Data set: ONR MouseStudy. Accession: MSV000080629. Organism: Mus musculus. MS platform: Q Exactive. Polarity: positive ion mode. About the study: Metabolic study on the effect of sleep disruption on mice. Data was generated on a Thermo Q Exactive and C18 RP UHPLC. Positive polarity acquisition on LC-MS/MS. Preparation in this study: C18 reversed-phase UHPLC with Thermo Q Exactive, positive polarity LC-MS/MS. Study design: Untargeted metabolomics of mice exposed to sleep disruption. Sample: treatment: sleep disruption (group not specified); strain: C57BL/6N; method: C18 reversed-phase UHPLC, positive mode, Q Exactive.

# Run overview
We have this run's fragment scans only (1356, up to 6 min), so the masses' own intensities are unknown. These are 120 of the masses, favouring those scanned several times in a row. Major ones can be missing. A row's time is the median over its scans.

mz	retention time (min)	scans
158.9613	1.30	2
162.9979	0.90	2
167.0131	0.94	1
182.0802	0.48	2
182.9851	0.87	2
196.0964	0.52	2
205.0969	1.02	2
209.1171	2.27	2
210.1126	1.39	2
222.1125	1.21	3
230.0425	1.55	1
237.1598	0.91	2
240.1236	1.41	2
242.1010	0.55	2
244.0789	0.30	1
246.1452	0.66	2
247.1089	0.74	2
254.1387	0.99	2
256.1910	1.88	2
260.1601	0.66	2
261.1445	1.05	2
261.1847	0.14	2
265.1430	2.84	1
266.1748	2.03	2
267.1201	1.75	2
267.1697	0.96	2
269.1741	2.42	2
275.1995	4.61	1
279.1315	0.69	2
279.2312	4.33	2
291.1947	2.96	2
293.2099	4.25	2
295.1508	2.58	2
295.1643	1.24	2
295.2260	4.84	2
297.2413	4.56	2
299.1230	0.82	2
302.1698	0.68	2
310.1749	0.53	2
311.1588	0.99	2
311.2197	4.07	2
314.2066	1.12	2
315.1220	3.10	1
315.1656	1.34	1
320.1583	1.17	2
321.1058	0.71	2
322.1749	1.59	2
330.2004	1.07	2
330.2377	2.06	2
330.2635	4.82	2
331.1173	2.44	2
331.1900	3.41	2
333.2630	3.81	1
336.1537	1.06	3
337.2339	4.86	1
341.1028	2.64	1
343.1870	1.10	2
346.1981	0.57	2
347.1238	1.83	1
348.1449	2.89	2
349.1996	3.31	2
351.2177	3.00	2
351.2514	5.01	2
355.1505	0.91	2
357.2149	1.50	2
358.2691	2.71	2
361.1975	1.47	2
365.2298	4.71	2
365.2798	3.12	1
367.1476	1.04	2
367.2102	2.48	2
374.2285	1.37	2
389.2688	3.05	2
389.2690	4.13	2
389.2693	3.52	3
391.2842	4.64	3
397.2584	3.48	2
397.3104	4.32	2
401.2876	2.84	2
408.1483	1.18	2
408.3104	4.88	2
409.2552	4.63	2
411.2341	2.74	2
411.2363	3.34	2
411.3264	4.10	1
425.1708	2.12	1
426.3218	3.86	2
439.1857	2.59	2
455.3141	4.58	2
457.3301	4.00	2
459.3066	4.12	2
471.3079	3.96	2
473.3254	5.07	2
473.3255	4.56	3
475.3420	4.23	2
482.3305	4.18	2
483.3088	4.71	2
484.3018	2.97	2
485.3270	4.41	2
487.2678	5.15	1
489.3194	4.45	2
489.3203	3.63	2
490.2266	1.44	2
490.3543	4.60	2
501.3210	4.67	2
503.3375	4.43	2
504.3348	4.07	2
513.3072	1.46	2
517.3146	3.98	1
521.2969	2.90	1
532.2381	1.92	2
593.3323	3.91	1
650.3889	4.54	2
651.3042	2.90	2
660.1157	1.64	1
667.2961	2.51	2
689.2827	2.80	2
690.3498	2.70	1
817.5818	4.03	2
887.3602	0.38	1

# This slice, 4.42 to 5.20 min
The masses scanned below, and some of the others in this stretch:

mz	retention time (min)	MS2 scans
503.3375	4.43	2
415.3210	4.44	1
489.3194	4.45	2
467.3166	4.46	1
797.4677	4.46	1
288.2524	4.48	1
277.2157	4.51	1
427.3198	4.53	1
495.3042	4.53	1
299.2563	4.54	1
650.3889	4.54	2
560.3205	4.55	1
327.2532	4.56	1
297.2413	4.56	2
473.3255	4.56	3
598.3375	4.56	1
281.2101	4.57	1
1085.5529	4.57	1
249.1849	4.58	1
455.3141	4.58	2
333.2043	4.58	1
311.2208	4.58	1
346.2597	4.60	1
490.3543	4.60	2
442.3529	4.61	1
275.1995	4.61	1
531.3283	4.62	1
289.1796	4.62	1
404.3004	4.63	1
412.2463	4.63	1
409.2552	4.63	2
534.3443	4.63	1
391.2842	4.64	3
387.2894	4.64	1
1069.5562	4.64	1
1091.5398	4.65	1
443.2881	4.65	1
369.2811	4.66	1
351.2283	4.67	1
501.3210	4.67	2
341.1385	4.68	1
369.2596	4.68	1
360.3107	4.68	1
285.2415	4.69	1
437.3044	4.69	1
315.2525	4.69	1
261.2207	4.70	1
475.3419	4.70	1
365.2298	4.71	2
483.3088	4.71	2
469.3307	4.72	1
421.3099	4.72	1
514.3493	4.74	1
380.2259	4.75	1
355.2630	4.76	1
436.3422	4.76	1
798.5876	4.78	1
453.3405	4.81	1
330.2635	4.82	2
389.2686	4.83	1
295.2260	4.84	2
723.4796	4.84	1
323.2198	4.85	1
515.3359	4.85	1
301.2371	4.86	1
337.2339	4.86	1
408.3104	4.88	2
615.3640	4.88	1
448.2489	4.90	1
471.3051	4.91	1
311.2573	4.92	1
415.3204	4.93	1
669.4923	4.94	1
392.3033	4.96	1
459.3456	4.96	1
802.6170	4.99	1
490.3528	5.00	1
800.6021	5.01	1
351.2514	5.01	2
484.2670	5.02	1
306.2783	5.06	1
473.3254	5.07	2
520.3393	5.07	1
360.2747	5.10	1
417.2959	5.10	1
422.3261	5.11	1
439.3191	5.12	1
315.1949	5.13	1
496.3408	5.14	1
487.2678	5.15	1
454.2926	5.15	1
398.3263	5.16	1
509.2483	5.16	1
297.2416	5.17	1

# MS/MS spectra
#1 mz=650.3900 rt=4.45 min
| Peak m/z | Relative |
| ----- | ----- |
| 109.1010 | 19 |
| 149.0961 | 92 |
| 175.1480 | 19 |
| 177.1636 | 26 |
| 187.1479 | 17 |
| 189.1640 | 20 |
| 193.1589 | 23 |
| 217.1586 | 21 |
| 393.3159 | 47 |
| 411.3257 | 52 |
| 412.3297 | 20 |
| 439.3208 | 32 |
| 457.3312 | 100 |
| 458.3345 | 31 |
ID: Ion C35H56NO10+, likely [M+NH4]+ of C35H52O10; structure open.
Assigned peaks:
m/z 109.1010 C8H13+
m/z 149.0961 C10H13O+
m/z 175.1480 C13H19+
m/z 177.1636 C13H21+
m/z 187.1479 C14H19+
m/z 189.1640 C14H21+
m/z 193.1589 C13H21O+
m/z 217.1586 C15H21O+
m/z 393.3159 C28H41O+
m/z 411.3257 C28H43O2+
m/z 439.3208 C29H43O3+
m/z 457.3312 C29H45O4+ loss of C6H11NO6

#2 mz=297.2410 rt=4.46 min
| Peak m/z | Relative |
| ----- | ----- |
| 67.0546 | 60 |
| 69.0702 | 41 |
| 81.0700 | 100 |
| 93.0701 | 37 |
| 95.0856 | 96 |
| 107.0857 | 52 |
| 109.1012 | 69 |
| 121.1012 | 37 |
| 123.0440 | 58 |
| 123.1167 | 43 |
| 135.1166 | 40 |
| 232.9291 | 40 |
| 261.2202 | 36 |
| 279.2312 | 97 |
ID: A weak lead: FA 18:1;O2, C18H34O4, [M+H-H2O]+.
Assigned peaks:
m/z 67.0546 C5H7+
m/z 69.0702 C5H9+
m/z 81.0700 C6H9+
m/z 93.0701 C7H9+
m/z 95.0856 C7H11+
m/z 107.0857 C8H11+ loss of C10H22O3
m/z 109.1012 C8H13+ loss of C10H20O3
m/z 123.0440 C7H7O2+
m/z 123.1167 C9H15+ loss of C9H18O3
m/z 135.1166 C10H15+ loss of C8H18O3
m/z 261.2202 C18H29O+ loss of 2 H2O
m/z 279.2312 C18H31O2+ loss of H2O

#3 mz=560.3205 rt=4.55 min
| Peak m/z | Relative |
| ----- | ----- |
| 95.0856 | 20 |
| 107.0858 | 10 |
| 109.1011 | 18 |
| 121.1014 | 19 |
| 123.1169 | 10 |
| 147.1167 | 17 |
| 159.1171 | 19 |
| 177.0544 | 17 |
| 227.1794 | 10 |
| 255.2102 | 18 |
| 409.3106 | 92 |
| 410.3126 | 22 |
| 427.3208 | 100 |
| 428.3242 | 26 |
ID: Ion C28H50NO8S+, likely [M+NH4]+ of C28H46O8S; structure open.

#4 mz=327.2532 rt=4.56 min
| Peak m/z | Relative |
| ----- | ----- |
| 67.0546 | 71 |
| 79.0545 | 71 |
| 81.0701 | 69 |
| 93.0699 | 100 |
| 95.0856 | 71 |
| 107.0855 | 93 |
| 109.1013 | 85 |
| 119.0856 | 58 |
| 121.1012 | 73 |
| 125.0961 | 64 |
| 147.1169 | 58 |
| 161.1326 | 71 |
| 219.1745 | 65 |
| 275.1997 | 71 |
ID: Ion C19H35O4+, likely [M+H]+ of C19H34O4; structure open.
Assigned peaks:
m/z 67.0546 C5H7+
m/z 79.0545 C6H7+
m/z 81.0701 C6H9+
m/z 93.0699 C7H9+
m/z 95.0856 C7H11+
m/z 107.0855 C8H11+
m/z 109.1013 C8H13+
m/z 119.0856 C9H11+
m/z 125.0961 C8H13O+
m/z 147.1169 C11H15+
m/z 161.1326 C12H17+
m/z 275.1997 C18H27O2+

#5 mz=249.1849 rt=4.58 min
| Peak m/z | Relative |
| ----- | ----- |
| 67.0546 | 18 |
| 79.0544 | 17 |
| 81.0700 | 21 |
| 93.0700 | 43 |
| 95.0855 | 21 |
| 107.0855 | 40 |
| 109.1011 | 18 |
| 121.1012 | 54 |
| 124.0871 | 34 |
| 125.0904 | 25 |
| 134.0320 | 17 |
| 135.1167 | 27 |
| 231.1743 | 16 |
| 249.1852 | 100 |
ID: Ion formula C16H25O2+; adduct and structure open.
Assigned peaks:
m/z 67.0546 C5H7+ loss of C11H18O2
m/z 79.0544 C6H7+ loss of C10H18O2
m/z 81.0700 C6H9+ loss of C10H16O2
m/z 93.0700 C7H9+ loss of C9H16O2
m/z 95.0855 C7H11+ loss of C9H14O2
m/z 107.0855 C8H11+ loss of C8H14O2
m/z 109.1011 C8H13+ loss of C8H12O2
m/z 135.1167 C10H15+ loss of C6H10O2
m/z 231.1743 C16H23O+ loss of H2O
m/z 249.1852 precursor

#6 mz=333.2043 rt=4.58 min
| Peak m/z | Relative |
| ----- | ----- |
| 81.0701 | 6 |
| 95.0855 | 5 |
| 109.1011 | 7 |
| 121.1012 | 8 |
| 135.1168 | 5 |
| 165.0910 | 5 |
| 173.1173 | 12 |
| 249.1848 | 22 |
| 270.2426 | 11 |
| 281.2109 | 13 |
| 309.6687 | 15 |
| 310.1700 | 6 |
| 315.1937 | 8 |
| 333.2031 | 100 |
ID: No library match. No confident formula. Precursor loses H2O to 315.1937. Low-mass fragments fit 135.1168 C10H15+, 109.1011 C8H13+, 95.0855 C7H11+, 81.0701 C6H9+.

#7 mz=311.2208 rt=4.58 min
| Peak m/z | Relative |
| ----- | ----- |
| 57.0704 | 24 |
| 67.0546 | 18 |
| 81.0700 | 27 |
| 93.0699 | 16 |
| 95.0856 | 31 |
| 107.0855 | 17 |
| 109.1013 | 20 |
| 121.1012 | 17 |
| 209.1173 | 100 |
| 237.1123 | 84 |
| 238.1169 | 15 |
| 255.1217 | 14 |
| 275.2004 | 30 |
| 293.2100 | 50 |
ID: Ion formula C18H31O4+; adduct and structure open.
Assigned peaks:
m/z 57.0704 C4H9+
m/z 67.0546 C5H7+
m/z 81.0700 C6H9+
m/z 93.0699 C7H9+
m/z 95.0856 C7H11+
m/z 107.0855 C8H11+
m/z 109.1013 C8H13+
m/z 209.1173 C12H17O3+ loss of C6H14O
m/z 275.2004 C18H27O2+ loss of 2 H2O
m/z 293.2100 C18H29O3+ loss of H2O

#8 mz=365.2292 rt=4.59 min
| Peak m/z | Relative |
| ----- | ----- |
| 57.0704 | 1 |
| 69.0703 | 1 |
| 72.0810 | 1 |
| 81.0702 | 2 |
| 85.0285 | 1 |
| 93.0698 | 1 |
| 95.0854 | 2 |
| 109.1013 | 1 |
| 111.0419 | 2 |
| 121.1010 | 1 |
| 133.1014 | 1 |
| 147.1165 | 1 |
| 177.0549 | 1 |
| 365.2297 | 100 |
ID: Best ion formula, uncertain: C19H34NaO5+. Another ion of the same compound would help confirm this.
Assigned peaks:
m/z 57.0704 C4H9+
m/z 69.0703 C5H9+
m/z 81.0702 C6H9+
m/z 85.0285 C4H5O2+
m/z 93.0698 C7H9+
m/z 95.0854 C7H11+
m/z 109.1013 C8H13+
m/z 111.0419 C4H8NaO2+
m/z 147.1165 C11H15+
m/z 365.2297 precursor

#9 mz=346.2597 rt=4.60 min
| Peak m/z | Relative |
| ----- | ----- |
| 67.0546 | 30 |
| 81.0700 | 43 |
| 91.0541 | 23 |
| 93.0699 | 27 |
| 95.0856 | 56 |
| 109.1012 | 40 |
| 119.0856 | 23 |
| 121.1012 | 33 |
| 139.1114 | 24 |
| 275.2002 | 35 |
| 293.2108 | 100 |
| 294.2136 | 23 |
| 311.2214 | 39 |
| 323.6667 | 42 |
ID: Ion C18H36NO5+, likely [M+NH4]+ of C18H32O5; structure open.
Assigned peaks:
m/z 67.0546 C5H7+
m/z 81.0700 C6H9+
m/z 91.0541 C7H7+
m/z 93.0699 C7H9+
m/z 95.0856 C7H11+
m/z 109.1012 C8H13+
m/z 119.0856 C9H11+
m/z 139.1114 C9H15O+
m/z 275.2002 C18H27O2+
m/z 293.2108 C18H29O3+ loss of 2 H2O + NH3
m/z 311.2214 C18H31O4+ loss of H2O + NH3

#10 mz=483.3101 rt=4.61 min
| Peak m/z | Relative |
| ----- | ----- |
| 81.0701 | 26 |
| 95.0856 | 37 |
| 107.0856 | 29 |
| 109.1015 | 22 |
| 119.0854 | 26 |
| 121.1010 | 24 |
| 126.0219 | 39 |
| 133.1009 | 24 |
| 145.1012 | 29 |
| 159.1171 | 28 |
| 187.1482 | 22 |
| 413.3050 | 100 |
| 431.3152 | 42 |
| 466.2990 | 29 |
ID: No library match. No confident formula. Low-mass fragments fit 159.1171 C12H15+, 145.1012 C11H13+, 119.0854 C9H11+, 109.1015 C8H13+, 107.0856 C8H11+, 95.0856 C7H11+, 81.0701 C6H9+.

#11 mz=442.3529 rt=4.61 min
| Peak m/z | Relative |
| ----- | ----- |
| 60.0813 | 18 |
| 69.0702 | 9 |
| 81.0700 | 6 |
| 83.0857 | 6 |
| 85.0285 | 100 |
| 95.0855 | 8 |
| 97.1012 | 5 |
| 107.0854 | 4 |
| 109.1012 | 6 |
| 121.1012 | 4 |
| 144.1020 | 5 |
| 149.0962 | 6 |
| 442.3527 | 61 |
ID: acylcarnitine; CAR 18:1;O; C25H47NO5; [M+H]+.
Assigned peaks:
m/z 60.0813 C3H10N+
m/z 69.0702 C5H9+
m/z 81.0700 C6H9+
m/z 83.0857 C6H11+
m/z 85.0285 C4H5O2+
m/z 95.0855 C7H11+
m/z 97.1012 C7H13+
m/z 107.0854 C8H11+
m/z 109.1012 C8H13+
m/z 144.1020 C7H14NO2+
m/z 149.0962 C10H13O+
m/z 442.3527 precursor

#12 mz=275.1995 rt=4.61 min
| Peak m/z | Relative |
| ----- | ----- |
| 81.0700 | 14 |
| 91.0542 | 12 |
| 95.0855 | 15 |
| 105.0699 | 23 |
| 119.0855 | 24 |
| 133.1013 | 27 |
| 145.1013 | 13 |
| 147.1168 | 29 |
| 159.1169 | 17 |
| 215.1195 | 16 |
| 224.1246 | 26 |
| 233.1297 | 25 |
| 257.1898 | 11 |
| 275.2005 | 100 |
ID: Ion formula C18H27O2+; adduct and structure open.
Assigned peaks:
m/z 81.0700 C6H9+ loss of C12H18O2
m/z 91.0542 C7H7+ loss of C11H20O2
m/z 95.0855 C7H11+ loss of C11H16O2
m/z 105.0699 C8H9+ loss of C10H18O2
m/z 119.0855 C9H11+ loss of C9H16O2
m/z 145.1013 C11H13+ loss of C7H14O2
m/z 147.1168 C11H15+ loss of C7H12O2
m/z 159.1169 C12H15+ loss of C6H12O2
m/z 257.1898 C18H25O+ loss of H2O
m/z 275.2005 precursor

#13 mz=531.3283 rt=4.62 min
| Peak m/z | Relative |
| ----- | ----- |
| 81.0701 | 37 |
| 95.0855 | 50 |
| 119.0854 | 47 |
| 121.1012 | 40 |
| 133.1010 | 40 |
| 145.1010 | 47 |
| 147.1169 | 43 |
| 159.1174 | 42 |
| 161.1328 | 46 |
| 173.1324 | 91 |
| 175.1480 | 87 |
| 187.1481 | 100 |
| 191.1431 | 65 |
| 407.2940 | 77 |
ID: Best ion formula, uncertain: C24H52O10P+. Another ion of the same compound would help confirm this.
Assigned peaks:
m/z 81.0701 C6H9+
m/z 95.0855 C7H11+
m/z 119.0854 C9H11+
m/z 145.1010 C11H13+
m/z 147.1169 C11H15+
m/z 159.1174 C12H15+
m/z 161.1328 C12H17+
m/z 173.1324 C13H17+
m/z 175.1480 C13H19+
m/z 187.1481 C14H19+
m/z 191.1431 C13H19O+
m/z 407.2940 C21H44O5P+ loss of C3H8O5

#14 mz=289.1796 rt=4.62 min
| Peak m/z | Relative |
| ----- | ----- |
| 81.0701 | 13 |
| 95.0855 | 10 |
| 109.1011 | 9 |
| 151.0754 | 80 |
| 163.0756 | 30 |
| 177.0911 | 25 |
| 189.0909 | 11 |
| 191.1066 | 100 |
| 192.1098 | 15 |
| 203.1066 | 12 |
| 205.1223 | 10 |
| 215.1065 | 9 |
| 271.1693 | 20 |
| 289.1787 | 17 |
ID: Ion formula C18H25O3+; adduct and structure open.
Assigned peaks:
m/z 81.0701 C6H9+
m/z 95.0855 C7H11+ loss of C11H14O3
m/z 109.1011 C8H13+ loss of C10H12O3
m/z 151.0754 C9H11O2+ loss of C9H14O
m/z 163.0756 C10H11O2+ loss of C8H14O
m/z 177.0911 C11H13O2+ loss of C7H12O
m/z 189.0909 C12H13O2+ loss of C6H12O
m/z 191.1066 C12H15O2+ loss of C6H10O
m/z 203.1066 C13H15O2+ loss of C5H10O
m/z 205.1223 C13H17O2+ loss of C5H8O
m/z 215.1065 C14H15O2+ loss of C4H10O
m/z 271.1693 C18H23O2+ loss of H2O
m/z 289.1787 precursor

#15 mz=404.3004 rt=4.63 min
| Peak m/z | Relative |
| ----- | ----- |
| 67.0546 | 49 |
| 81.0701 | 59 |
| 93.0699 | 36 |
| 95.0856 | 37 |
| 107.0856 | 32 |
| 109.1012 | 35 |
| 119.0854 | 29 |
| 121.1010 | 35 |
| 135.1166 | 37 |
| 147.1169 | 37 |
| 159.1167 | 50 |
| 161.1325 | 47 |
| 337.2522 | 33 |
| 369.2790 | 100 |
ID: Ion formula C21H42NO6+; adduct and structure open. A better scan would help confirm this.
Assigned peaks:
m/z 67.0546 C5H7+
m/z 81.0701 C6H9+
m/z 93.0699 C7H9+
m/z 95.0856 C7H11+
m/z 107.0856 C8H11+
m/z 109.1012 C8H13+
m/z 119.0854 C9H11+
m/z 135.1166 C10H15+
m/z 147.1169 C11H15+
m/z 159.1167 C12H15+
m/z 161.1325 C12H17+

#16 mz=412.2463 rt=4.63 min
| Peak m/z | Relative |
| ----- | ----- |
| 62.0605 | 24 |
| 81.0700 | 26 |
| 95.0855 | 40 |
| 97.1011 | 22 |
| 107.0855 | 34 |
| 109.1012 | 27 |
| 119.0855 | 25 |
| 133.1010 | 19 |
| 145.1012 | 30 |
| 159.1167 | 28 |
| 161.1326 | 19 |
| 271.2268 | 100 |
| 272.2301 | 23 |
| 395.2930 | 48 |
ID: [M+H]+ of LPE 13:0, C18H38NO7P (rule-based lipid annotation).
Assigned peaks:
m/z 62.0605 C2H8NO+
m/z 81.0700 C6H9+
m/z 95.0855 C7H11+
m/z 97.1011 C7H13+
m/z 107.0855 C8H11+
m/z 109.1012 C8H13+
m/z 119.0855 C9H11+
m/z 145.1012 C11H13+
m/z 159.1167 C12H15+
m/z 161.1326 C12H17+
m/z 271.2268 C16H31O3+ loss of C2H8NO4P

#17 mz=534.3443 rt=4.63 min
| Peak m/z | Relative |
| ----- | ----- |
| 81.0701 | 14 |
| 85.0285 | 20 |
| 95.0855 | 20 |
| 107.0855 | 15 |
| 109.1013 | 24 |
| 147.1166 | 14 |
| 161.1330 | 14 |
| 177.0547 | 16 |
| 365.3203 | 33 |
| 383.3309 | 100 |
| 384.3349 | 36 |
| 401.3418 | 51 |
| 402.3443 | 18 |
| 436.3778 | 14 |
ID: Ion C27H52NO7S+, likely [M+NH4]+ of C27H48O7S; structure open. A better scan would help confirm this.
Assigned peaks:
m/z 81.0701 C6H9+
m/z 85.0285 C4H5O2+
m/z 95.0855 C7H11+
m/z 107.0855 C8H11+
m/z 109.1013 C8H13+
m/z 147.1166 C11H15+
m/z 161.1330 C12H17+
m/z 177.0547 C10H9O3+
m/z 436.3778 C27H50NO3+ loss of H2O4S

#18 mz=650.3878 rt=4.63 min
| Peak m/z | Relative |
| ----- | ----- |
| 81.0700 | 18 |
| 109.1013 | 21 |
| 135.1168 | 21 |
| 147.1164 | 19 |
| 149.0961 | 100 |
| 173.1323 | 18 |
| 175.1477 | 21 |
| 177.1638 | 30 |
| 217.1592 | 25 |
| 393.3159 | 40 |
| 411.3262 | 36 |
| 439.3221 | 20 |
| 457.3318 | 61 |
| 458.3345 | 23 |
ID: Ion C35H56NO10+, likely [M+NH4]+ of C35H52O10; structure open.
Assigned peaks:
m/z 81.0700 C6H9+
m/z 109.1013 C8H13+
m/z 135.1168 C10H15+
m/z 147.1164 C11H15+
m/z 149.0961 C10H13O+
m/z 173.1323 C13H17+
m/z 175.1477 C13H19+
m/z 177.1638 C13H21+
m/z 217.1592 C15H21O+
m/z 393.3159 C28H41O+
m/z 411.3262 C28H43O2+
m/z 439.3221 C29H43O3+
m/z 457.3318 C29H45O4+ loss of C6H11NO6

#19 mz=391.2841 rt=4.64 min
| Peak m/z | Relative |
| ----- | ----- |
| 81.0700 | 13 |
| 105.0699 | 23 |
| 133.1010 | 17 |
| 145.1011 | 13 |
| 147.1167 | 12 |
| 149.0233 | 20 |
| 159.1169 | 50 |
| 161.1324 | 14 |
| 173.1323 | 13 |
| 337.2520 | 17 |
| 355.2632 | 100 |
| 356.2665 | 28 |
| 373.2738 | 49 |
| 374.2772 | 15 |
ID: [M+H-H2O]+ of C24H40O5; probably cholic acid, CC(CCC(=O)O)C1CCC2C3C(O)CC4CC(O)CCC4(C)C3CC(O)C12C or a near isomer. Class: Steroids and steroid derivatives.
Ranked candidates:
cholic acid, CC(CCC(=O)O)C1CCC2C3C(O)CC4CC(O)CCC4(C)C3CC(O)C12C as [M+H-H2O]+ 0.35
CC(CCC(=O)O)C1CCC2C3CCC4CC(O)CCC4(C)C34OC4CC12C as [M+H]+ 0.04
3beta-Hydroxy-11-oxo-5beta-cholan-24-oic Acid, CC(CCC(=O)O)C1CCC2C3CCC4CC(O)CCC4(C)C3C(=O)CC12C as [M+H]+ 0.04
CC(CCC(=O)O)C1CCC2C3C(O)CC4CC(O)CCC4(C)C3C(O)CC12C as [M+H-H2O]+ 0.04
3alpha,12alpha,15alpha-Trihydroxy-5beta-cholan-24-oic Acid, CC(CCC(=O)O)C1CC(O)C2C3CCC4CC(O)CCC4(C)C3CC(O)C12C as [M+H-H2O]+ 0.04
none of these 0.49
Assigned peaks:
m/z 81.0700 C6H9+
m/z 105.0699 C8H9+
m/z 145.1011 C11H13+
m/z 147.1167 C11H15+
m/z 149.0233 C8H5O3+
m/z 159.1169 C12H15+
m/z 161.1324 C12H17+
m/z 173.1323 C13H17+
m/z 337.2520 C24H33O+ loss of 3 H2O
m/z 355.2632 C24H35O2+ loss of 2 H2O
m/z 373.2738 C24H37O3+ loss of H2O

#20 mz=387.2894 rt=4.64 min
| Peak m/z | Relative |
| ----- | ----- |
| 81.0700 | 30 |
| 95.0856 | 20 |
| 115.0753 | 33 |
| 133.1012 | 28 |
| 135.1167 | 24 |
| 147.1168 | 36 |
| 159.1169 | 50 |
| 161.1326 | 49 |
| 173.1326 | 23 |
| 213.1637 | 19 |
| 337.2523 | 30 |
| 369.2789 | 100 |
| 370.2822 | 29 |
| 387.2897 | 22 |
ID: Ion formula C25H39O3+; adduct and structure open. Class: Steroids and steroid derivatives.
Assigned peaks:
m/z 81.0700 C6H9+
m/z 95.0856 C7H11+
m/z 115.0753 C6H11O2+
m/z 135.1167 C10H15+
m/z 147.1168 C11H15+
m/z 159.1169 C12H15+
m/z 161.1326 C12H17+
m/z 173.1326 C13H17+
m/z 213.1637 C16H21+ loss of C9H18O3
m/z 337.2523 C24H33O+
m/z 369.2789 C25H37O2+ loss of H2O
m/z 387.2897 precursor

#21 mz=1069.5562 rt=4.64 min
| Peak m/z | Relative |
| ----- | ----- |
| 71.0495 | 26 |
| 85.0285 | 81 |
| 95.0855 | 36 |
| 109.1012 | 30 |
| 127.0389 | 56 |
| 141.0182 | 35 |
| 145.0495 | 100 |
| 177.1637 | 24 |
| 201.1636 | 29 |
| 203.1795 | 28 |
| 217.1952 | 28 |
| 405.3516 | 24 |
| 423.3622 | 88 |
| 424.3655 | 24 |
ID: [M+H]+ of C54H84O21; probably Soyasaponin bg, CC1=C(O)C(=O)CC(OC2CC(C)(C)CC3C4=CCC5C6(C)CCC(OC7OC(C(=O)O)C(O)C(O)C7OC7OC(CO)C(O)C(O)C7OC7OC(C)C(O)C(O)C7O)C(C)(CO)C6CCC5(C)C4(C)CCC23C)O1 or a near isomer.
Ranked candidates:
Soyasaponin bg, CC1=C(O)C(=O)CC(OC2CC(C)(C)CC3C4=CCC5C6(C)CCC(OC7OC(C(=O)O)C(O)C(O)C7OC7OC(CO)C(O)C(O)C7OC7OC(C)C(O)C(O)C7O)C(C)(CO)C6CCC5(C)C4(C)CCC23C)O1 as [M+H]+ 0.21
Primulic acid, CC1OC(OC2C(OC3CCC4(C)C(CCC5(C)C4CC=C4C6CC(C)(C)CCC6(CO)C(O)CC45C)C3(C)C)OC(C(=O)O)C(OC3OC(COC4OC(CO)C(O)C(O)C4O)C(O)C(O)C3O)C2O)C(O)C(O)C1O as [M+H-2H2O]+ 0.03
none of these 0.76
Assigned peaks:
m/z 71.0495 C4H7O+
m/z 85.0285 C4H5O2+
m/z 95.0855 C7H11+
m/z 109.1012 C8H13+
m/z 127.0389 C6H7O3+
m/z 141.0182 C6H5O4+
m/z 145.0495 C6H9O4+
m/z 177.1637 C13H21+
m/z 201.1636 C15H21+
m/z 203.1795 C15H23+
m/z 217.1952 C16H25+
m/z 405.3516 C30H45+
m/z 423.3622 C30H47O+

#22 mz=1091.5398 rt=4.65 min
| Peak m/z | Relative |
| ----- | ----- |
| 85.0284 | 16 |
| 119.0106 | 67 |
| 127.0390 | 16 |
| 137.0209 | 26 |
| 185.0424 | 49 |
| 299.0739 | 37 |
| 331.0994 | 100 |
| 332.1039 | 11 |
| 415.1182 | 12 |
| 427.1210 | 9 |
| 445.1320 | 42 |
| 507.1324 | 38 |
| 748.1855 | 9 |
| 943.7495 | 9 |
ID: Comes out with scan 21, and together they fit one molecule, C54H84O21, as [M+H]+ there and [M+Na]+ here. [M+Na]+ of C54H84O21; probably Soyasaponin bg, CC1=C(O)C(=O)CC(OC2CC(C)(C)CC3C4=CCC5C6(C)CCC(OC7OC(C(=O)O)C(O)C(O)C7OC7OC(CO)C(O)C(O)C7OC7OC(C)C(O)C(O)C7O)C(C)(CO)C6CCC5(C)C4(C)CCC23C)O1 or a near isomer. Class: Prenol lipids.
Ranked candidates for C54H84O21 [M+Na]+:
Soyasaponin bg, CC1=C(O)C(=O)CC(OC2CC(C)(C)CC3C4=CCC5C6(C)CCC(OC7OC(C(=O)O)C(O)C(O)C7OC7OC(CO)C(O)C(O)C7OC7OC(C)C(O)C(O)C7O)C(C)(CO)C6CCC5(C)C4(C)CCC23C)O1 0.46
none of these 0.54
Assigned peaks:
m/z 85.0284 C4H5O2+
m/z 119.0106 C5H4NaO2+
m/z 127.0390 C6H7O3+
m/z 137.0209 C5H6NaO3+
m/z 185.0424 C6H10NaO5+
m/z 299.0739 C11H16NaO8+
m/z 331.0994 C12H20NaO9+
m/z 415.1182 C25H19O6+

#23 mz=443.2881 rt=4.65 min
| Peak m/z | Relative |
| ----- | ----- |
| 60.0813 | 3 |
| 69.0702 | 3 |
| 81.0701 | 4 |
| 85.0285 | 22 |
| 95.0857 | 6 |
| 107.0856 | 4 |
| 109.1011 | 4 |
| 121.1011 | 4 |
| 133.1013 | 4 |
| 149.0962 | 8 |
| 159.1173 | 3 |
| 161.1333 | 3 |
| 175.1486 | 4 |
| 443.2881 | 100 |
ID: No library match. Ranked ion formulas (unconfirmed): C26H39N2O4+ 0.09. Low-mass fragments fit 161.1333 C12H17+, 159.1173 C12H15+, 149.0962 C10H13O+, 109.1011 C8H13+, 107.0856 C8H11+, 95.0857 C7H11+, 85.0285 C4H5O2+, 81.0701 C6H9+, 69.0702 C5H9+, 60.0813 C3H10N+.

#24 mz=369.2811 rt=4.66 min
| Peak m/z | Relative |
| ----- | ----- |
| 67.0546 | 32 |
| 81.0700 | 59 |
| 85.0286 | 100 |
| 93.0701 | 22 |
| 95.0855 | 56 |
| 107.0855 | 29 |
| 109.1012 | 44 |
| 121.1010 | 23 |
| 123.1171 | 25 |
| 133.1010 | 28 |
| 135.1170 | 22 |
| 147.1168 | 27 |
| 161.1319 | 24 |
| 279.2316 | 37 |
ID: Best ion formula, uncertain: C25H37O2+. A better scan would help confirm this.
Assigned peaks:
m/z 67.0546 C5H7+
m/z 81.0700 C6H9+
m/z 85.0286 C4H5O2+
m/z 93.0701 C7H9+
m/z 95.0855 C7H11+
m/z 107.0855 C8H11+
m/z 109.1012 C8H13+
m/z 123.1171 C9H15+
m/z 135.1170 C10H15+
m/z 147.1168 C11H15+
m/z 161.1319 C12H17+
m/z 279.2316 C18H31O2+ loss of C7H6

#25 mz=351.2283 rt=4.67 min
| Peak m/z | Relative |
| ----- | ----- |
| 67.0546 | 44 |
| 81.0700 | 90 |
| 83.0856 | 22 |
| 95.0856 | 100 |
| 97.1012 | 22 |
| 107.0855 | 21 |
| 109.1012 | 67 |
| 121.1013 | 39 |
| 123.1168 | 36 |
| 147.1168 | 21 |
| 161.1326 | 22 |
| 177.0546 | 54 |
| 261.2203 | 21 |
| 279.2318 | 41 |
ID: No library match. Ranked ion formulas (unconfirmed): C19H31N2O4+ 0.67. Top candidate: [M+H]+ of C19H30N2O4. Under C19H31N2O4+: peaks explained: 279.2318 C18H31O2+, 261.2203 C18H29O+, 177.0546 C10H9O3+, 161.1326 C12H17+, 147.1168 C11H15+, 123.1168 C9H15+, 109.1012 C8H13+, 107.0855 C8H11+, 97.1012 C7H13+, 95.0856 C7H11+, 83.0856 C6H11+, 81.0700 C6H9+, 67.0546 C5H7+.

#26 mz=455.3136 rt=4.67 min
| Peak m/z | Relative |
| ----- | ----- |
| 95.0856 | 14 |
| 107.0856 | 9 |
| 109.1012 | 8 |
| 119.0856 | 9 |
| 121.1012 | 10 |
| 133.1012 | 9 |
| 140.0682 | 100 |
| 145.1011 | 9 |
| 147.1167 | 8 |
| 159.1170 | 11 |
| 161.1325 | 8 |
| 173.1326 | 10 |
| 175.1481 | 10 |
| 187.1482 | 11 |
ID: Ion formula C29H43O4+; adduct and structure open. Some main peaks are unassigned, so the spectrum may be mixed.

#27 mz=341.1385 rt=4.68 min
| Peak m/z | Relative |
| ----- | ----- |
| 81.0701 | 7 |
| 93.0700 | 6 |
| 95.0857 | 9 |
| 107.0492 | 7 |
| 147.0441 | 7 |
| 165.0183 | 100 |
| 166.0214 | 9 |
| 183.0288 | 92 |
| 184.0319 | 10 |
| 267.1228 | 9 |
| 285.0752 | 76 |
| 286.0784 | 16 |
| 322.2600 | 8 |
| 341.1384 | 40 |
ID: [M+H]+ of C20H20O5; probably 6-Prenylnaringenin, CC(C)=CCc1c(O)cc2c(c1O)C(=O)CC(c1ccc(O)cc1)O2 or a near isomer. Class: Flavonoids.
Assigned peaks:
m/z 81.0701 C6H9+
m/z 93.0700 C7H9+
m/z 95.0857 C7H11+
m/z 107.0492 C7H7O+
m/z 147.0441 C9H7O2+ loss of C11H14O3
m/z 165.0183 C8H5O4+ loss of C12H16O
m/z 183.0288 C8H7O5+ loss of C12H14
m/z 285.0752 C16H13O5+ loss of C4H8
m/z 341.1384 precursor

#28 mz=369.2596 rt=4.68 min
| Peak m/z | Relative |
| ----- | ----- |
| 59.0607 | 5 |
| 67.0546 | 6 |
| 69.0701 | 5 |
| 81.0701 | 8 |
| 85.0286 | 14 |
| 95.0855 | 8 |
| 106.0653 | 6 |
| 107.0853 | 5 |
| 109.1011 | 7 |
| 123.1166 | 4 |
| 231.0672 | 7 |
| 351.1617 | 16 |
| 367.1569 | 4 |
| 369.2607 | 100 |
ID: Best ion formula, uncertain: C19H38NaO5+. A better scan would help confirm this.
Assigned peaks:
m/z 67.0546 C5H7+
m/z 69.0701 C5H9+
m/z 81.0701 C6H9+
m/z 85.0286 C4H5O2+
m/z 95.0855 C7H11+
m/z 107.0853 C8H11+
m/z 109.1011 C8H13+
m/z 123.1166 C9H15+
m/z 369.2607 precursor

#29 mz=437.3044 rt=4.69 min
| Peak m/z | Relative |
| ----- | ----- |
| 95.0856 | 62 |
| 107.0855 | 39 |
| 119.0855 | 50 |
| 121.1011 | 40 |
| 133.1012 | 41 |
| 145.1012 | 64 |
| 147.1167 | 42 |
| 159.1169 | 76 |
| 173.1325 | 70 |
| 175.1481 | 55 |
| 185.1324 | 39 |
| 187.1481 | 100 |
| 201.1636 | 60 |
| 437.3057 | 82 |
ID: Ion formula C29H41O3+; adduct and structure open.
Assigned peaks:
m/z 95.0856 C7H11+
m/z 107.0855 C8H11+
m/z 119.0855 C9H11+
m/z 145.1012 C11H13+
m/z 147.1167 C11H15+
m/z 159.1169 C12H15+
m/z 173.1325 C13H17+
m/z 175.1481 C13H19+
m/z 185.1324 C14H17+
m/z 187.1481 C14H19+
m/z 201.1636 C15H21+
m/z 437.3057 precursor

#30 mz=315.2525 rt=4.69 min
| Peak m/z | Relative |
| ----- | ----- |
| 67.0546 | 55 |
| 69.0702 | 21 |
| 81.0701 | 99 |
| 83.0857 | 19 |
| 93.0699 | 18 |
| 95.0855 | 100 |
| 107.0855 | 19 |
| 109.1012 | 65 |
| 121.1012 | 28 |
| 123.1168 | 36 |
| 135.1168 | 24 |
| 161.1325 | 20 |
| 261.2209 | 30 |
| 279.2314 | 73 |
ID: Ion C18H35O4+, likely [M+H]+ of C18H34O4; structure open.
Ranked candidates for C18H34O4 [M+H]+:
18-hydroxy-(9,10)-epoxy-octadecanoate, O=C(O)CCCCCCCC1OC1CCCCCCCCO 0.10
none of these 0.90
Assigned peaks:
m/z 67.0546 C5H7+
m/z 69.0702 C5H9+
m/z 81.0701 C6H9+
m/z 83.0857 C6H11+
m/z 93.0699 C7H9+
m/z 95.0855 C7H11+
m/z 107.0855 C8H11+
m/z 109.1012 C8H13+
m/z 123.1168 C9H15+ loss of C9H20O4
m/z 135.1168 C10H15+
m/z 161.1325 C12H17+
m/z 261.2209 C18H29O+ loss of 3 H2O
m/z 279.2314 C18H31O2+ loss of 2 H2O

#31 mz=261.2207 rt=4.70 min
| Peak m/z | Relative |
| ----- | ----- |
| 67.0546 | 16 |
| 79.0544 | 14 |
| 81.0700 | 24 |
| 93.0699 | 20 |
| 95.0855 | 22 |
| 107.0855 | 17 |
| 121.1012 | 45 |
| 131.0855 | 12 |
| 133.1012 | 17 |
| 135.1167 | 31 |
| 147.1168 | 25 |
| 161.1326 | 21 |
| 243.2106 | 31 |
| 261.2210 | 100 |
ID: Ion formula C18H29O+; adduct and structure open. Class: Fatty Acyls.
Assigned peaks:
m/z 67.0546 C5H7+ loss of C13H22O
m/z 79.0544 C6H7+ loss of C12H22O
m/z 81.0700 C6H9+ loss of C12H20O
m/z 93.0699 C7H9+ loss of C11H20O
m/z 95.0855 C7H11+ loss of C11H18O
m/z 107.0855 C8H11+ loss of C10H18O
m/z 131.0855 C10H11+ loss of C8H18O
m/z 135.1167 C10H15+ loss of C8H14O
m/z 147.1168 C11H15+ loss of C7H14O
m/z 161.1326 C12H17+ loss of C6H12O
m/z 243.2106 C18H27+ loss of H2O
m/z 261.2210 precursor

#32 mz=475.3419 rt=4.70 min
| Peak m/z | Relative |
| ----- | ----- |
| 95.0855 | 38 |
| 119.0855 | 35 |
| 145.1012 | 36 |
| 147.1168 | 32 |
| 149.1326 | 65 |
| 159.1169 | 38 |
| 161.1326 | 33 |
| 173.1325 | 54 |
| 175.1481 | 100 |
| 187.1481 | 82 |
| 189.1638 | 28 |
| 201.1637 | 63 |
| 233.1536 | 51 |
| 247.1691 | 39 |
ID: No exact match. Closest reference: ilexgeninA, CC1CCC2(C(=O)O)CCC3(C)C(=CCC4C5(C)CCC(O)C(C)(C(=O)O)C5CCC43C)C2C1(C)O ([M+H]+ 503.3367), shifted by -27.9949 (-CO). Ion C29H47O5+, neutral C29H46O5. The scaffold is a hypothesis.
Assigned peaks:
m/z 95.0855 C7H11+
m/z 119.0855 C9H11+
m/z 145.1012 C11H13+
m/z 147.1168 C11H15+
m/z 149.1326 C11H17+
m/z 159.1169 C12H15+
m/z 161.1326 C12H17+
m/z 173.1325 C13H17+
m/z 175.1481 C13H19+
m/z 187.1481 C14H19+
m/z 189.1638 C14H21+
m/z 201.1637 C15H21+
m/z 247.1691 C16H23O2+

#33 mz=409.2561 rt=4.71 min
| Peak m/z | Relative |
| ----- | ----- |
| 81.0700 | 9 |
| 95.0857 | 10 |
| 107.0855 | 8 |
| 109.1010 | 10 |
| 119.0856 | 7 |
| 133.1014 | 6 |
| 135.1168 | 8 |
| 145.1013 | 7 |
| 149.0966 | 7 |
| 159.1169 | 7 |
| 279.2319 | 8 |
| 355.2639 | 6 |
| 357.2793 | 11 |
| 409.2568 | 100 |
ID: Ion C21H38NaO6+, likely [M+Na]+ of C21H38O6; structure open. Another ion of the same compound would help confirm this.
Assigned peaks:
m/z 81.0700 C6H9+
m/z 95.0857 C7H11+
m/z 107.0855 C8H11+
m/z 109.1010 C8H13+
m/z 119.0856 C9H11+
m/z 135.1168 C10H15+
m/z 145.1013 C11H13+
m/z 149.0966 C10H13O+
m/z 159.1169 C12H15+
m/z 279.2319 C18H31O2+ loss of C3H7NaO4
m/z 409.2568 precursor

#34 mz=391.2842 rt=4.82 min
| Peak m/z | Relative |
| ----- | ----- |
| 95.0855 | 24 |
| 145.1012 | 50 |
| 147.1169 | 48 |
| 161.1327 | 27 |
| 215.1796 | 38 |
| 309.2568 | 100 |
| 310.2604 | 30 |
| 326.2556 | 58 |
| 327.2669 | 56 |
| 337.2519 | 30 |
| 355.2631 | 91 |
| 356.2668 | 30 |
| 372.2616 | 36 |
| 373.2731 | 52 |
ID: [M+H]+ of C24H38O4; probably 12-Ketolithocholic acid, CC(CCC(=O)O)C1CCC2C3CCC4CC(O)CCC4(C)C3CC(=O)C12C or a near isomer. Class: Steroids and steroid derivatives.
Ranked candidates for C24H38O4 [M+H]+:
12-Ketolithocholic acid, CC(CCC(=O)O)C1CCC2C3CCC4CC(O)CCC4(C)C3CC(=O)C12C 0.36
CC(CCC(=O)O)C1CCC2C3CCC4CCCCC4(C)C3C(=O)C(O)C12C 0.07
3beta-Hydroxy-11-oxo-5beta-cholan-24-oic Acid, CC(CCC(=O)O)C1CCC2C3CCC4CC(O)CCC4(C)C3C(=O)CC12C 0.04
3a,7k-chenodeoxy-cholic-acid, CC(CCC(=O)O)C1CCC2C3C(=O)CC4CC(O)CCC4(C)C3CCC12C 0.04
7beta-Hydroxy-12-oxo-5beta-cholan-24-oic Acid, CC(CCC(=O)O)C1CCC2C3C(O)CC4CCCCC4(C)C3CC(=O)C12C 0.04
none of these 0.45
Assigned peaks:
m/z 95.0855 C7H11+
m/z 145.1012 C11H13+
m/z 147.1169 C11H15+
m/z 161.1327 C12H17+
m/z 215.1796 C16H23+ loss of C8H16O4
m/z 309.2568 C23H33+
m/z 327.2669 C23H35O+ loss of CH2O2 + H2O
m/z 337.2519 C24H33O+ loss of 3 H2O
m/z 355.2631 C24H35O2+ loss of 2 H2O
m/z 373.2731 C24H37O3+ loss of H2O

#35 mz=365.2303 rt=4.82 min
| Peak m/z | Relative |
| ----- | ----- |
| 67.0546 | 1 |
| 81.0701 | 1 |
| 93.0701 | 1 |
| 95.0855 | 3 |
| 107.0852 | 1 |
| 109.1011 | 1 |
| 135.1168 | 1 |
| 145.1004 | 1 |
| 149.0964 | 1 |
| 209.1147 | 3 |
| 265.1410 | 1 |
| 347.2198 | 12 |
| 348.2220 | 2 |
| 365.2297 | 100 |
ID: Ion C19H34NaO5+, likely [M+Na]+ of C19H34O5; structure open.
Assigned peaks:
m/z 67.0546 C5H7+
m/z 81.0701 C6H9+
m/z 93.0701 C7H9+
m/z 95.0855 C7H11+
m/z 107.0852 C8H11+
m/z 109.1011 C8H13+
m/z 135.1168 C10H15+
m/z 145.1004 C11H13+
m/z 149.0964 C10H13O+
m/z 209.1147 C10H18NaO3+ loss of C9H16O2
m/z 265.1410 C13H22NaO4+ loss of C6H12O
m/z 347.2198 C19H32NaO4+ loss of H2O
m/z 365.2297 precursor

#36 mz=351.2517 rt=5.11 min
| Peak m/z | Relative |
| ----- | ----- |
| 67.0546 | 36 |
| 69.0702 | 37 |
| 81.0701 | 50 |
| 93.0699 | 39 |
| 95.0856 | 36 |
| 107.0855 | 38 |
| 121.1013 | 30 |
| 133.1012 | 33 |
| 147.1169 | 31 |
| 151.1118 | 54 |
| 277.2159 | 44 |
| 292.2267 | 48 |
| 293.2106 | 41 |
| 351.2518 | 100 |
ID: Ion formula C21H35O4+; adduct and structure open. A better scan would help confirm this.
Assigned peaks:
m/z 67.0546 C5H7+
m/z 69.0702 C5H9+
m/z 81.0701 C6H9+
m/z 93.0699 C7H9+
m/z 95.0856 C7H11+
m/z 107.0855 C8H11+
m/z 147.1169 C11H15+
m/z 151.1118 C10H15O+
m/z 277.2159 C18H29O2+ loss of C3H6O2
m/z 293.2106 C18H29O3+ loss of C3H6O
m/z 351.2518 precursor

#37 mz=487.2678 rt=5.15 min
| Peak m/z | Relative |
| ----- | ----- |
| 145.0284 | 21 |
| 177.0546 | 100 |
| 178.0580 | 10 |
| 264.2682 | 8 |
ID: Best ion formula, uncertain: C28H39O7+.
Assigned peaks:
m/z 145.0284 C9H5O2+
m/z 177.0546 C10H9O3+

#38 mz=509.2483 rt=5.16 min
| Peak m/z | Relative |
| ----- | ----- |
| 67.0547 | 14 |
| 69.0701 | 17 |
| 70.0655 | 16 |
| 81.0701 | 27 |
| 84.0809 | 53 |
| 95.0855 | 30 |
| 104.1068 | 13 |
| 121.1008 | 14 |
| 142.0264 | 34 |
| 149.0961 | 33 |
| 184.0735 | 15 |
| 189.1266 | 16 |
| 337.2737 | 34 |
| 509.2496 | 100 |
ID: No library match. Ranked ion formulas (unconfirmed): C25H37N2O9+ 0.18. Low-mass fragments fit 104.1068 C5H14NO+, 95.0855 C7H11+, 84.0809 C5H10N+, 81.0701 C6H9+, 70.0655 C4H8N+, 69.0701 C5H9+, 67.0547 C5H7+.

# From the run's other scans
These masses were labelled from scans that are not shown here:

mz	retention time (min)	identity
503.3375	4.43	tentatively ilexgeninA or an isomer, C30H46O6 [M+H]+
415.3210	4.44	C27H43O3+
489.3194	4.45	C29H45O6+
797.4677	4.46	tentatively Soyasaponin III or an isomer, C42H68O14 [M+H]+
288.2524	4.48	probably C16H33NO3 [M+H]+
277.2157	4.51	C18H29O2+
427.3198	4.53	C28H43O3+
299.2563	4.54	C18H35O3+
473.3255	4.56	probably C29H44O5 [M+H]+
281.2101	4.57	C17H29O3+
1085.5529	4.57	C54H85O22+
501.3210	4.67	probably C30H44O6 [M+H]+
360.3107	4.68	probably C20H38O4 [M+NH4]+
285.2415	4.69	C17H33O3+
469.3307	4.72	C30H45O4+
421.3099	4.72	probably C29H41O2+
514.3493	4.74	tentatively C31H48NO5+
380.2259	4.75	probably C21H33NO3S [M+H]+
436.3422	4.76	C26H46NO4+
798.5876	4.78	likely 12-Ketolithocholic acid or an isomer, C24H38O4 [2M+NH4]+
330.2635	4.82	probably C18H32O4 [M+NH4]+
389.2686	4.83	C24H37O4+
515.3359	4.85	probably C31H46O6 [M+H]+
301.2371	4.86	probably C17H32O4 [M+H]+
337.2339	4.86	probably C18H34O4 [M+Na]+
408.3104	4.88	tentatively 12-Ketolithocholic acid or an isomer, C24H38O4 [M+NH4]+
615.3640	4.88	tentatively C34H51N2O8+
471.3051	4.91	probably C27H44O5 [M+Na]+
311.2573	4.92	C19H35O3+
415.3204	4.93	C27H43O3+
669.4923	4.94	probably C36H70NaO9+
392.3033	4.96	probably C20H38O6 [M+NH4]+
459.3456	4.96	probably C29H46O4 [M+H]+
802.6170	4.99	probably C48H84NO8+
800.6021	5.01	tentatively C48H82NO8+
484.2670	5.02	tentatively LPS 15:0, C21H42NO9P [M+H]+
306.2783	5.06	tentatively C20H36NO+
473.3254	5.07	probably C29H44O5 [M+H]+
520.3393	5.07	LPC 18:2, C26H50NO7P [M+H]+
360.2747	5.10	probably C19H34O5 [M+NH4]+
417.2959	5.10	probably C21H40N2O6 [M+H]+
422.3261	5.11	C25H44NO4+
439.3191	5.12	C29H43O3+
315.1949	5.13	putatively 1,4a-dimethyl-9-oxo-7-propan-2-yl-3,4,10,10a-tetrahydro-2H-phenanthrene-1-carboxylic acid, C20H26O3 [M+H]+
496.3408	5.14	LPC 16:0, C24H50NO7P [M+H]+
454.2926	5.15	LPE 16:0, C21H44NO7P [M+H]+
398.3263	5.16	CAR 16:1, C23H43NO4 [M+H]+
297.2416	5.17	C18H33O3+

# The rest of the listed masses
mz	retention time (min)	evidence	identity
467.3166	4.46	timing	probably [M+H-2H2O]+ of the molecule that gives 503.3375 (tentatively ilexgeninA or an isomer)
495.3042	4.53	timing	probably [M+Na]+ of the molecule that gives 473.3255 (C29H44O5)
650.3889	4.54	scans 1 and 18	probably C35H52O10 [M+NH4]+
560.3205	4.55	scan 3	probably C28H46O8S [M+NH4]+
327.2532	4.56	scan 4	probably C19H34O4 [M+H]+
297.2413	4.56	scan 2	tentatively FA 18:1;O2, C18H34O4 [M+H-H2O]+
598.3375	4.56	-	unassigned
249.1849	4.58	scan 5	C16H25O2+
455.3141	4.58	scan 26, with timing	probably [M+H-H2O]+ of the molecule that gives 473.3255 (C29H44O5)
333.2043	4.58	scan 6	unassigned
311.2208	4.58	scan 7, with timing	probably [M+H-H2O]+ of the molecule that gives 346.2597 (C18H32O5)
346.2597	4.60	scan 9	probably C18H32O5 [M+NH4]+
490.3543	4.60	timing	probably [M+NH4]+ of the molecule that gives 473.3255 (C29H44O5)
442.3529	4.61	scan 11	CAR 18:1;O, C25H47NO5 [M+H]+
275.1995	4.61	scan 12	C18H27O2+
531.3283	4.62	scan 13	tentatively C24H52O10P+
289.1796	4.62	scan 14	C18H25O3+
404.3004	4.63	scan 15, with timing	probably [M+NH4]+ of the molecule that gives 409.2552 (C21H38O6)
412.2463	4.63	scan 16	LPE 13:0, C18H38NO7P [M+H]+
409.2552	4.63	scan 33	probably C21H38O6 [M+Na]+
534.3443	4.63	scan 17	probably C27H48O7S [M+NH4]+
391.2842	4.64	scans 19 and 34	likely cholic acid or an isomer, C24H40O5 [M+H-H2O]+
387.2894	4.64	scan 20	C25H39O3+
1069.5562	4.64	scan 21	likely Soyasaponin bg or an isomer, C54H84O21 [M+H]+
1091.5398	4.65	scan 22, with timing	probably [M+Na]+ of the molecule that gives 1069.5562 (likely Soyasaponin bg or an isomer)
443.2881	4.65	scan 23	unassigned
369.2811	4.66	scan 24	tentatively C25H37O2+
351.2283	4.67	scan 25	unassigned
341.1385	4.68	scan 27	likely 6-Prenylnaringenin or an isomer, C20H20O5 [M+H]+
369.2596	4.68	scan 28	tentatively C19H38NaO5+
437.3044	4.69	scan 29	C29H41O3+
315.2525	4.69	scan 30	probably C18H34O4 [M+H]+
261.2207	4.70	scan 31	C18H29O+
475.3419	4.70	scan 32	probably C29H46O5 [M+H]+
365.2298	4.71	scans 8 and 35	probably C19H34O5 [M+Na]+
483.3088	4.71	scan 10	unassigned
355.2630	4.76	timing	probably [M+H-2H2O]+ of the molecule that gives 798.5876 (likely 12-Ketolithocholic acid or an isomer)
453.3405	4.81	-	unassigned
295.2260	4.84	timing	probably [M+H-H2O]+ of the molecule that gives 330.2635 (C18H32O4)
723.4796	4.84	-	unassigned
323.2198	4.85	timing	probably [M+Na]+ of the molecule that gives 301.2371 (C17H32O4)
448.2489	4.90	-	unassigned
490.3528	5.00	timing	probably [M+NH4]+ of the molecule that gives 473.3254 (C29H44O5)
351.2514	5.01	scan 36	probably C21H35O4+
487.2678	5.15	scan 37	tentatively C28H39O7+
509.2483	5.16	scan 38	unassigned

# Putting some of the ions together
- At 4.43 min, 2 masses probably come from one molecule, tentatively ilexgeninA or an isomer (C30H46O6): 503.3375 [M+H]+ and 467.3166 [M+H-2H2O]+.
- At 4.56 min, 4 masses probably come from one molecule, C29H44O5: 473.3255 [M+H]+, 495.3042 [M+Na]+, 490.3543 [M+NH4]+ and 455.3141 [M+H-H2O]+.
- At 4.60 min, 2 masses probably come from one molecule, C18H32O5: 346.2597 [M+NH4]+ and 311.2208 [M+H-H2O]+.
- At 4.63 min, 2 masses probably come from one molecule, C21H38O6: 409.2552 [M+Na]+ and 404.3004 [M+NH4]+.
- At 4.64 min, 2 masses probably come from one molecule, likely Soyasaponin bg or an isomer (C54H84O21): 1069.5562 [M+H]+ and 1091.5398 [M+Na]+.
- At 4.78 min, 2 masses probably come from one molecule, likely 12-Ketolithocholic acid or an isomer (C24H38O4): 798.5876 [2M+NH4]+ and 355.2630 [M+H-2H2O]+.
- At 4.82 min, 2 masses probably come from one molecule, C18H32O4: 330.2635 [M+NH4]+ and 295.2260 [M+H-H2O]+.
- At 4.86 min, 2 masses probably come from one molecule, C17H32O4: 301.2371 [M+H]+ and 323.2198 [M+Na]+.
- At 5.07 min, 2 masses probably come from one molecule, C29H44O5: 473.3254 [M+H]+ and 490.3528 [M+NH4]+.